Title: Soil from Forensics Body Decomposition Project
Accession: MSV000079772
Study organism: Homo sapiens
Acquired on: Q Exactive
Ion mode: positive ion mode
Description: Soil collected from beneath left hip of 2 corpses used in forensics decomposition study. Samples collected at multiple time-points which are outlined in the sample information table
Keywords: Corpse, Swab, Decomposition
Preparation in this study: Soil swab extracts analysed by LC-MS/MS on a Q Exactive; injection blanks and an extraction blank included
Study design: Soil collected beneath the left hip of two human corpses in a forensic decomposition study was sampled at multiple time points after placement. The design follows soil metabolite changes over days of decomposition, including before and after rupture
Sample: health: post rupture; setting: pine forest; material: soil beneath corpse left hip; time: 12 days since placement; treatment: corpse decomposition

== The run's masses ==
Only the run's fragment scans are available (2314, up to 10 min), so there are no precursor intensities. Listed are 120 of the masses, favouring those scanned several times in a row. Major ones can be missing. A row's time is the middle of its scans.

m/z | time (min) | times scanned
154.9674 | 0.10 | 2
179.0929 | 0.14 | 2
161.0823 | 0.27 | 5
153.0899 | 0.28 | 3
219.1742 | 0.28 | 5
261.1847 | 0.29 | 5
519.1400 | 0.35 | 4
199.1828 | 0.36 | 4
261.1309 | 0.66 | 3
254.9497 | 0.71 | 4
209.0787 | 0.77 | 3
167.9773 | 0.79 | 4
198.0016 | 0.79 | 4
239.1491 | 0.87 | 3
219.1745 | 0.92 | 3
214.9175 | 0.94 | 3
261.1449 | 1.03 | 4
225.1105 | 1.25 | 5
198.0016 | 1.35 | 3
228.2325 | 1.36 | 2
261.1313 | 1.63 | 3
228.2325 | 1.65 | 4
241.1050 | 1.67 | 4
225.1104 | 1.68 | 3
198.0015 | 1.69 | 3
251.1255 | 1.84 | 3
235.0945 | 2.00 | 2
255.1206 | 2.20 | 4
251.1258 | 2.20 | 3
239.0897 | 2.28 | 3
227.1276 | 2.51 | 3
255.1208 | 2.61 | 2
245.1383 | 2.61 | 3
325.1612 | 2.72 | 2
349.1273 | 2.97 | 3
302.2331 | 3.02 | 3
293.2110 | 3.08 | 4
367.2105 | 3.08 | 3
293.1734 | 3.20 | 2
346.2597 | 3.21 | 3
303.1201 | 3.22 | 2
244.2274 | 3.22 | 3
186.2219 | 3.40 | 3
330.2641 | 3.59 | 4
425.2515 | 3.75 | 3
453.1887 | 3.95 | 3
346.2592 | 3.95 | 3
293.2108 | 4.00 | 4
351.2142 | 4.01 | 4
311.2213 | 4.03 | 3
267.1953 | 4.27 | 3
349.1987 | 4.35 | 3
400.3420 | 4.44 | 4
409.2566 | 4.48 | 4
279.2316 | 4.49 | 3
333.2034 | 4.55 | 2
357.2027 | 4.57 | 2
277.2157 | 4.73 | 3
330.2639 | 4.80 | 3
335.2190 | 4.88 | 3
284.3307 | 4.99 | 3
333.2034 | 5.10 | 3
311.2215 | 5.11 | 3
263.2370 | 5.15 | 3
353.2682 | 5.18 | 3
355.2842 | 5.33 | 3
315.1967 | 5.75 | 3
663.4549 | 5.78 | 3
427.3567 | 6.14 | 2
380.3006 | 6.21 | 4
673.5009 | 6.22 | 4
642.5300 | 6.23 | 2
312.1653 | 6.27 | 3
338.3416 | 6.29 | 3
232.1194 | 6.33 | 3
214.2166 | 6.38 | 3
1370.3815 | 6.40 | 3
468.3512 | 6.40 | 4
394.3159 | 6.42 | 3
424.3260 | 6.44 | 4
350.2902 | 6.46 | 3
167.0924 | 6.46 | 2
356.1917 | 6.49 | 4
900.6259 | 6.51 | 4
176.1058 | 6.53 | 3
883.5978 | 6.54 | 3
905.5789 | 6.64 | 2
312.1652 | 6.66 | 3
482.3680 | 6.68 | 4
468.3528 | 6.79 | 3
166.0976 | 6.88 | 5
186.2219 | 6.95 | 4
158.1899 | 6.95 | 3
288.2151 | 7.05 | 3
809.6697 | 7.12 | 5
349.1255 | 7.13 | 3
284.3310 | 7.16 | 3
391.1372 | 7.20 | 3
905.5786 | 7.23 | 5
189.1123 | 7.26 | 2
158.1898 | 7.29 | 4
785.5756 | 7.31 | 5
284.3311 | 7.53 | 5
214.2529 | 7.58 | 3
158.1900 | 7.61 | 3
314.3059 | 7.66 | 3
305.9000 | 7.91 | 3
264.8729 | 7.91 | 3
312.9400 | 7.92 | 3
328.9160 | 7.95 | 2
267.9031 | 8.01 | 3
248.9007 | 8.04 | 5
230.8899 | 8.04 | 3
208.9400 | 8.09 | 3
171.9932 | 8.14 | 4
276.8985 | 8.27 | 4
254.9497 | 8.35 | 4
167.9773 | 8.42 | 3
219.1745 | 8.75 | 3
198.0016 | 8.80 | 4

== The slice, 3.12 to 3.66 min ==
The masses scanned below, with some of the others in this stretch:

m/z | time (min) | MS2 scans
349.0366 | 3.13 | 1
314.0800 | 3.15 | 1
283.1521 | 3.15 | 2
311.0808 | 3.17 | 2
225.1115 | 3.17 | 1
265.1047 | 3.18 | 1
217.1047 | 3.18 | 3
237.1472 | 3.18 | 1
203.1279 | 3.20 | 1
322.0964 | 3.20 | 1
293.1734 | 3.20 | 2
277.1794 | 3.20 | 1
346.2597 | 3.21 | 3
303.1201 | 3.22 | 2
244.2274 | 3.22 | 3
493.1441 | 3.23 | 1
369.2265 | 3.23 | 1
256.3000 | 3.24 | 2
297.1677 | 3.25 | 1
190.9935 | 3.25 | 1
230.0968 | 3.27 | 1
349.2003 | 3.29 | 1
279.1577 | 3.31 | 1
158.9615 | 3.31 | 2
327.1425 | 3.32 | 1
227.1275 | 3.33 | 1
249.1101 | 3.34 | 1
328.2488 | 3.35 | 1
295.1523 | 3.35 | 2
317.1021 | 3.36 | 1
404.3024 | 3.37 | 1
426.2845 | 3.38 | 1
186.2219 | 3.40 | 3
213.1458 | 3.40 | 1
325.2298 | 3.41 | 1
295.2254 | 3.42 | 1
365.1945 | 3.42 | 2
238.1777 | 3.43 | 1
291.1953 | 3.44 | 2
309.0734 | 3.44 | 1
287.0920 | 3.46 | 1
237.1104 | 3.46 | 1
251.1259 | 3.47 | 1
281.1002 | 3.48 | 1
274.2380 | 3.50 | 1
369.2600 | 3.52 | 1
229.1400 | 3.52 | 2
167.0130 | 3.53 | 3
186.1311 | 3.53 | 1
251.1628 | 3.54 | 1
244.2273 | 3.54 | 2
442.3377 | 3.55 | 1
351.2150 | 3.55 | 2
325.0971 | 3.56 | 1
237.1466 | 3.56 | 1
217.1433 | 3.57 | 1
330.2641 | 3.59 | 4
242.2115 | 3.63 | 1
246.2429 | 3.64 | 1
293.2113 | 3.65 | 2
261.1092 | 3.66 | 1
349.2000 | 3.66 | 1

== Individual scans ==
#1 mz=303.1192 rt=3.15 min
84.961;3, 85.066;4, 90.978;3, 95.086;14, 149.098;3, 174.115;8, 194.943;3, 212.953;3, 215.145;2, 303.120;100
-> Tentative composition C15H20NaO5+. A better scan would help confirm this.

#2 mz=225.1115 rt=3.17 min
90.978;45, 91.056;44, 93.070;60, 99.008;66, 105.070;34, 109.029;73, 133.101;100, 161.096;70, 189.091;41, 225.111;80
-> Composition C12H17O4+; not identified further.

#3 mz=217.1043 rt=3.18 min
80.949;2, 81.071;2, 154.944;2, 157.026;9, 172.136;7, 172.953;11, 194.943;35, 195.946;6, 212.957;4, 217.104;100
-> Reads as inorganic or metal-containing ion. A better scan would help confirm this.

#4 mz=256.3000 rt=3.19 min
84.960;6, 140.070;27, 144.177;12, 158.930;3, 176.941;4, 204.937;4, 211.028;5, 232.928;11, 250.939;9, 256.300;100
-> Tentative composition C17H38N+. This spectrum alone may not be enough to confirm it.

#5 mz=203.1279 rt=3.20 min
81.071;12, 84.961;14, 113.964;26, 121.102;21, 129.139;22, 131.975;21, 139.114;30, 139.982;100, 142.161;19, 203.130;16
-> Composition C10H19O4+; not identified further. Some main peaks are unassigned, so the spectrum may be mixed.

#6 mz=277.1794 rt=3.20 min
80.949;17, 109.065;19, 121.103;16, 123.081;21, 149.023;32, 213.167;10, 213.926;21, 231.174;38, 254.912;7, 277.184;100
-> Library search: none. Formula: undetermined. Neutral losses: CH2O2 to 231.174.

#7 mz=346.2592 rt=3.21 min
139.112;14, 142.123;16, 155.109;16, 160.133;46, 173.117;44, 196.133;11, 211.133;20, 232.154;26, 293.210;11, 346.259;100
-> Ion C18H36NO5+, likely [M+H]+ of C18H35NO5; structure open.

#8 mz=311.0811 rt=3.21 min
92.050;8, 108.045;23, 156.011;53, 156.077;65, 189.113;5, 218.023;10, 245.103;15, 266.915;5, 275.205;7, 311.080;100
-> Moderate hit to Sulfadimethoxine, COc1cc(NS(=O)(=O)c2ccc(N)cc2)nc(OC)n1; C12H14N4O4S as [M+H]+. The formula is firmer than the structure. The spectrum does not separate it from Sulfadoxine (COc1ncnc(NS(=O)(=O)c2ccc(N)cc2)c1OC).

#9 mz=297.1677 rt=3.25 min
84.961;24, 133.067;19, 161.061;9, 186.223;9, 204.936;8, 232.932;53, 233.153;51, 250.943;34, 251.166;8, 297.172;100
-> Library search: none. Formula: undetermined. Neutral losses: CH2O2 + H2O to 233.153.

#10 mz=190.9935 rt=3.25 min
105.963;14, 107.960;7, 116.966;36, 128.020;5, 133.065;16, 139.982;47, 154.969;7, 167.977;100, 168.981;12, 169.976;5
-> Reads as inorganic or metal-containing ion.

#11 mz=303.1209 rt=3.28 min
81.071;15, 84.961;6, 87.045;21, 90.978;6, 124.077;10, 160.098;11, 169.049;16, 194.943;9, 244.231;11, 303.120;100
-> Tentative composition C15H20NaO5+. A better scan would help confirm this.

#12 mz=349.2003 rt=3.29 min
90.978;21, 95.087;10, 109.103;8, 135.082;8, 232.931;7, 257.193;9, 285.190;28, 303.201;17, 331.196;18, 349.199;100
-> Composition C20H29O5+; not identified further. A better scan would help confirm this.

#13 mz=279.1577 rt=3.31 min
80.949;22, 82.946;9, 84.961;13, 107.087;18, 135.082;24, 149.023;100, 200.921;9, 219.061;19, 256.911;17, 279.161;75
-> Tentative composition C16H23O4+. Likely class: Benzene and substituted derivatives.

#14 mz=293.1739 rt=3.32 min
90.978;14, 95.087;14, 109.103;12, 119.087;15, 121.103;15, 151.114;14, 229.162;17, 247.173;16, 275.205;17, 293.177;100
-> Composition C17H25O4+; not identified further. A better scan would help confirm this.

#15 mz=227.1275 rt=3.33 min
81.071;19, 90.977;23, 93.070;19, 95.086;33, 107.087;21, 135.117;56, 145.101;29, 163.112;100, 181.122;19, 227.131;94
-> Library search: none. Tentative formulas, best first: C12H19O4+ 0.86. If right, neutral C12H18O4, [M+H]+. Neutral losses: CH2O2 to 181.122, CH2O2 + H2O to 163.112, C5H8O4 to 95.086, C6H10O4 to 81.071. Fragments with one fitting formula: 135.117 C10H15+, 95.086 C7H11+, 93.070 C7H9+, 81.071 C6H9+.

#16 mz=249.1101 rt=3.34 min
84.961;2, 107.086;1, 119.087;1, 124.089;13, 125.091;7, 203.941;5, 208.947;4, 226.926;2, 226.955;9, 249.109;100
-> Composition C12H18NaO4+; not identified further. Another ion of the same compound would help confirm this.

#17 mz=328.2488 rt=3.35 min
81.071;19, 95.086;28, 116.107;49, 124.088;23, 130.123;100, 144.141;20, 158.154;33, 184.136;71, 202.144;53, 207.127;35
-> Tentative composition C18H34NO4+.

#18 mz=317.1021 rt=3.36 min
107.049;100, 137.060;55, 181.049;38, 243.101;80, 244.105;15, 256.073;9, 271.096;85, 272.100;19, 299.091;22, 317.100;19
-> Ion C17H17O6+, likely [M+H]+ of C17H16O6; structure open.
Possible structures for C17H16O6 [M+H]+ (probability):
  6-Methyl-7-O-methylaromadendrin, COc1cc2c(c(O)c1C)C(=O)C(O)C(c1ccc(O)cc1)O2, p=0.06
  COc1cc(OC)c2c(c1)OC(O)(Cc1ccc(O)cc1)C2=O (in silico), p=0.05
  UNII-2NV2ISC8M2, COc1cc(OC)c2c(c1)OC(c1ccc(O)cc1)C(O)C2=O, p=0.03
  something else, p=0.86

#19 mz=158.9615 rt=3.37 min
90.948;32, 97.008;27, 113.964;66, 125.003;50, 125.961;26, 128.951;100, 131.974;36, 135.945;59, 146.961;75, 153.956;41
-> Reads as salt cluster ion.

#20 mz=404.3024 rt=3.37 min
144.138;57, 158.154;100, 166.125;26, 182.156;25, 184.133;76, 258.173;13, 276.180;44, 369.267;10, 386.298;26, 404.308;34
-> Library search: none. Tentative formulas, best first: C21H42NO6+ 0.15.

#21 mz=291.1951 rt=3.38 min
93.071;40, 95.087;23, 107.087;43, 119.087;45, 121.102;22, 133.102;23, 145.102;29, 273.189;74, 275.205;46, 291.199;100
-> Composition C18H27O3+; not identified further.

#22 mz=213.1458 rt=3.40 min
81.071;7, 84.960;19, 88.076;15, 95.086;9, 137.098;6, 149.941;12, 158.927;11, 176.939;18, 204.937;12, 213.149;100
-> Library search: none. Formula: undetermined.

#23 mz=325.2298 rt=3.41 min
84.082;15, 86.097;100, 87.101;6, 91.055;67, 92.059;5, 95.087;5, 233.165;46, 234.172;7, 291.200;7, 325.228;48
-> Likely Denatonium, CC[N+](CC)(CC(=O)Nc1c(C)cccc1C)Cc1ccccc1 (C21H29N2O, [M]+).
Possible structures for C21H29N2O [M]+ (probability):
  Denatonium, CC[N+](CC)(CC(=O)Nc1c(C)cccc1C)Cc1ccccc1, p=0.87
  something else, p=0.13

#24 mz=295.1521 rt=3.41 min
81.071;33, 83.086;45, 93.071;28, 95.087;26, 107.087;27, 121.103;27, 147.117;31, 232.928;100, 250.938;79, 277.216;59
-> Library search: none. Formula: undetermined. Fragments with one fitting formula: 147.117 C11H15+, 83.086 C6H11+.

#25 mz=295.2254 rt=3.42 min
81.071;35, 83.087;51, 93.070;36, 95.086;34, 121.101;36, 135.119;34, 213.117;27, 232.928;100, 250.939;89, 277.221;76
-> Composition C18H31O3+; not identified further. A better scan would help confirm this. Some main peaks are unassigned, so the spectrum may be mixed.

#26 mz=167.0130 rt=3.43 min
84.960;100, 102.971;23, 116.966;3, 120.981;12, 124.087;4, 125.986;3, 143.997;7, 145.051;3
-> Reads as inorganic or metal-containing ion.

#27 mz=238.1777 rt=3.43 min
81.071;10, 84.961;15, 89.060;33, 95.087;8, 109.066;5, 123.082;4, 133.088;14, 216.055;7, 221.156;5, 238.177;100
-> Composition C12H25NNaO2+; not identified further. Another ion of the same compound would help confirm this.

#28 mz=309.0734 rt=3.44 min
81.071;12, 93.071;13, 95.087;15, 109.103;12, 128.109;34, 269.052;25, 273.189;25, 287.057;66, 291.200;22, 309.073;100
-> Tentative composition C16H14NaO5+. A better scan would help confirm this.

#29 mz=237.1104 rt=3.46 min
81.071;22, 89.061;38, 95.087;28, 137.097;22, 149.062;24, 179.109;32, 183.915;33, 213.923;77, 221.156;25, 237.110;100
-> Tentative composition C11H18NaO4+. This spectrum alone may not be enough to confirm it.

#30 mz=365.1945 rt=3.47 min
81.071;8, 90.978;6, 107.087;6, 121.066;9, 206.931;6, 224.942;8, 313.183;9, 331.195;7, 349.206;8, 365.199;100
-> Composition C20H29O6+; not identified further. A better scan would help confirm this.

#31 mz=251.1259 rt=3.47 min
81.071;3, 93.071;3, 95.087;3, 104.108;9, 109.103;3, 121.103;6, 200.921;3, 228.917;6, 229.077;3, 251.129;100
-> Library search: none. Formula: undetermined. Fragments with one fitting formula: 93.071 C7H9+, 81.071 C6H9+.

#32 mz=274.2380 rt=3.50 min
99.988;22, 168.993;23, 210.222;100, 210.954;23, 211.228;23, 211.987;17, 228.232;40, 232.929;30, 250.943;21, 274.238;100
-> Ion C15H32NO3+, likely [M+H]+ of C15H31NO3; structure open.

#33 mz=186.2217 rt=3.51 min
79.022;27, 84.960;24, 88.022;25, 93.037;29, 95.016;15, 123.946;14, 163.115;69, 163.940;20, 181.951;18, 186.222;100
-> Tentative composition C12H28N+. This spectrum alone may not be enough to confirm it. Some main peaks are unassigned, so the spectrum may be mixed.

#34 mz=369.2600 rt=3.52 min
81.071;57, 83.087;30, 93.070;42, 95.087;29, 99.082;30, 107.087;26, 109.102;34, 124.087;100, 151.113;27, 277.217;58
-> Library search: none. Formula: undetermined. Fragments with one fitting formula: 109.102 C8H13+, 93.070 C7H9+.

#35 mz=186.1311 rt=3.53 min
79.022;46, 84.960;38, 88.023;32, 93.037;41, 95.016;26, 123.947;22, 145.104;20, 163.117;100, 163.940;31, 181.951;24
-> Tentative composition C10H20NS+. Some main peaks are unassigned, so the spectrum may be mixed.

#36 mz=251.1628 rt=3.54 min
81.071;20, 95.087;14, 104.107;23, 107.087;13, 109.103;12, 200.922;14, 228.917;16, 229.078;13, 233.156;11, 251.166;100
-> Composition C15H23O3+; not identified further. A better scan would help confirm this.

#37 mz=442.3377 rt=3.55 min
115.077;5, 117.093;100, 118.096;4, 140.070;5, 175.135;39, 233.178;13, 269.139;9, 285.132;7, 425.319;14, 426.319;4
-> Composition C21H48NO8+; not identified further. A better scan would help confirm this. Some main peaks are unassigned, so the spectrum may be mixed.

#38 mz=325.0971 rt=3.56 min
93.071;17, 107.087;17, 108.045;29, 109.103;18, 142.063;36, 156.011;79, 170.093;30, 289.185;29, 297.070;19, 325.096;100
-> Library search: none. Formula: undetermined.

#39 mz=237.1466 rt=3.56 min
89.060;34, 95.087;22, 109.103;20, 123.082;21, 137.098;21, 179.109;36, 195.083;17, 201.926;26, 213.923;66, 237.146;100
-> Tentative composition C12H22NaO3+. This spectrum alone may not be enough to confirm it. Some main peaks are unassigned, so the spectrum may be mixed.

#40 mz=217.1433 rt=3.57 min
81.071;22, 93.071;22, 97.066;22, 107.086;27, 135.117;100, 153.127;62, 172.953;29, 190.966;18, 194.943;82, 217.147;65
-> Likely Undecanedioic acid, O=C(O)CCCCCCCCCC(=O)O (C11H20O4, [M+H]+).

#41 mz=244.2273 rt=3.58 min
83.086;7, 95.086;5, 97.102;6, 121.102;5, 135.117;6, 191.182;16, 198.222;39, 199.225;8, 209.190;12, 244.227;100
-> Ion C14H30NO2+, likely [M+H]+ of C14H29NO2; structure open.

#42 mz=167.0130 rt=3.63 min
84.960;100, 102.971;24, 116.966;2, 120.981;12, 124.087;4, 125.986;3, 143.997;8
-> Reads as inorganic or metal-containing ion.

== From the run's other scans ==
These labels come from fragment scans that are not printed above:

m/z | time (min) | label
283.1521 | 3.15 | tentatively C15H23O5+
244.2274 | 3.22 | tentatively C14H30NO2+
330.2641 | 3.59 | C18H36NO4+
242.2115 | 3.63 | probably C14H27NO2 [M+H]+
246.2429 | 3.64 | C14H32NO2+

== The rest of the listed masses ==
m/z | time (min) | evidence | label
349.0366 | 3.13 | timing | probably [M+K]+ of the molecule that gives 311.0808 (tentatively Sulfadimethoxine or an isomer), often an added standard
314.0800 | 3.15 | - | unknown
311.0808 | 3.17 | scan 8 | tentatively Sulfadimethoxine or an isomer, C12H14N4O4S [M+H]+, often an added standard
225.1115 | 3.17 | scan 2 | C12H17O4+
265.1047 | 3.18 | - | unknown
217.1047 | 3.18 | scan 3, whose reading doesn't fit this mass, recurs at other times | unknown (perhaps background, or a peak's tail)
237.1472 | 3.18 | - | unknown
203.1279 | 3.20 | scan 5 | probably C10H19O4+ (the spectrum may be mixed)
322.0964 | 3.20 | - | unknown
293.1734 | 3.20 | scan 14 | probably C17H25O4+
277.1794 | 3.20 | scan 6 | unknown
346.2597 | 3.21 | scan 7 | probably C18H35NO5 [M+H]+
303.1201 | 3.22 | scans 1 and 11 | tentatively C15H20NaO5+
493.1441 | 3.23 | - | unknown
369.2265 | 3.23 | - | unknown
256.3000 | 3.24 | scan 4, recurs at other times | tentatively C17H38N+ (perhaps background, or a peak's tail)
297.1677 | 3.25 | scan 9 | unknown
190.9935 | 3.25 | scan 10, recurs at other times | probably an inorganic or metal-containing ion (perhaps background, or a peak's tail)
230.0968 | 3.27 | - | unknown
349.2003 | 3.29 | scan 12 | probably C20H29O5+
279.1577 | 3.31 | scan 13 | tentatively C16H23O4+
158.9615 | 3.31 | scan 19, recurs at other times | probably a salt cluster ion (perhaps background, or a peak's tail)
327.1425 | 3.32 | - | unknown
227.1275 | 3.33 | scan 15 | unknown
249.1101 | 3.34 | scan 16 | probably C12H18NaO4+
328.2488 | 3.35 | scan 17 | tentatively C18H34NO4+
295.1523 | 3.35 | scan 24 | unknown
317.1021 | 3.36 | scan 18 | probably C17H16O6 [M+H]+
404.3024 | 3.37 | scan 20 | unknown
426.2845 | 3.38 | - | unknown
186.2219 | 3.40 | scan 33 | tentatively C12H28N+ (the spectrum may be mixed)
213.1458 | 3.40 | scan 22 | unknown
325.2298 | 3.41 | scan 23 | likely Denatonium, C21H29N2O [M]+, usually a lab contaminant
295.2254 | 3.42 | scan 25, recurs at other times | probably C18H31O3+ (the spectrum may be mixed) (perhaps background, or a peak's tail)
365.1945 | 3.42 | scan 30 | probably C20H29O6+
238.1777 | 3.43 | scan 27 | probably C12H25NNaO2+
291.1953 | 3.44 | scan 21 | probably C18H27O3+
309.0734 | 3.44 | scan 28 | tentatively C16H14NaO5+
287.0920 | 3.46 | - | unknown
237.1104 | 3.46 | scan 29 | tentatively C11H18NaO4+
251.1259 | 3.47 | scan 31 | unknown
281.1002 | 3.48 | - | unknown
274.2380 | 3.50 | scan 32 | probably C15H31NO3 [M+H]+
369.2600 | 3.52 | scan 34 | unknown
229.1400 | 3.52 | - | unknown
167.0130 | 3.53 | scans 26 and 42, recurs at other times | probably an inorganic or metal-containing ion (perhaps background, or a peak's tail)
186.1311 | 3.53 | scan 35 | tentatively C10H20NS+ (the spectrum may be mixed)
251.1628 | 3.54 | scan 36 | probably C15H23O3+
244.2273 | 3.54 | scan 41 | probably C14H29NO2 [M+H]+
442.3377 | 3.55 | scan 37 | probably C21H48NO8+ (the spectrum may be mixed)
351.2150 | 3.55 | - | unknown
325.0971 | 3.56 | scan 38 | unknown
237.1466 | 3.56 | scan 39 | tentatively C12H22NaO3+ (the spectrum may be mixed)
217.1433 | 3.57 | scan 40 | likely Undecanedioic acid, C11H20O4 [M+H]+
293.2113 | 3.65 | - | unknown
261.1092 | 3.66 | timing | probably [M+2Na-H]+ of the molecule that gives 217.1433 (likely Undecanedioic acid)
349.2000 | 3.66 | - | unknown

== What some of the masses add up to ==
- At 3.17 min, 2 masses probably come from one molecule, tentatively Sulfadimethoxine or an isomer (C12H14N4O4S), often an added standard: 311.0808 [M+H]+ and 349.0366 [M+K]+.
- At 3.57 min, 2 masses probably come from one molecule, likely Undecanedioic acid (C11H20O4): 217.1433 [M+H]+ and 261.1092 [M+2Na-H]+.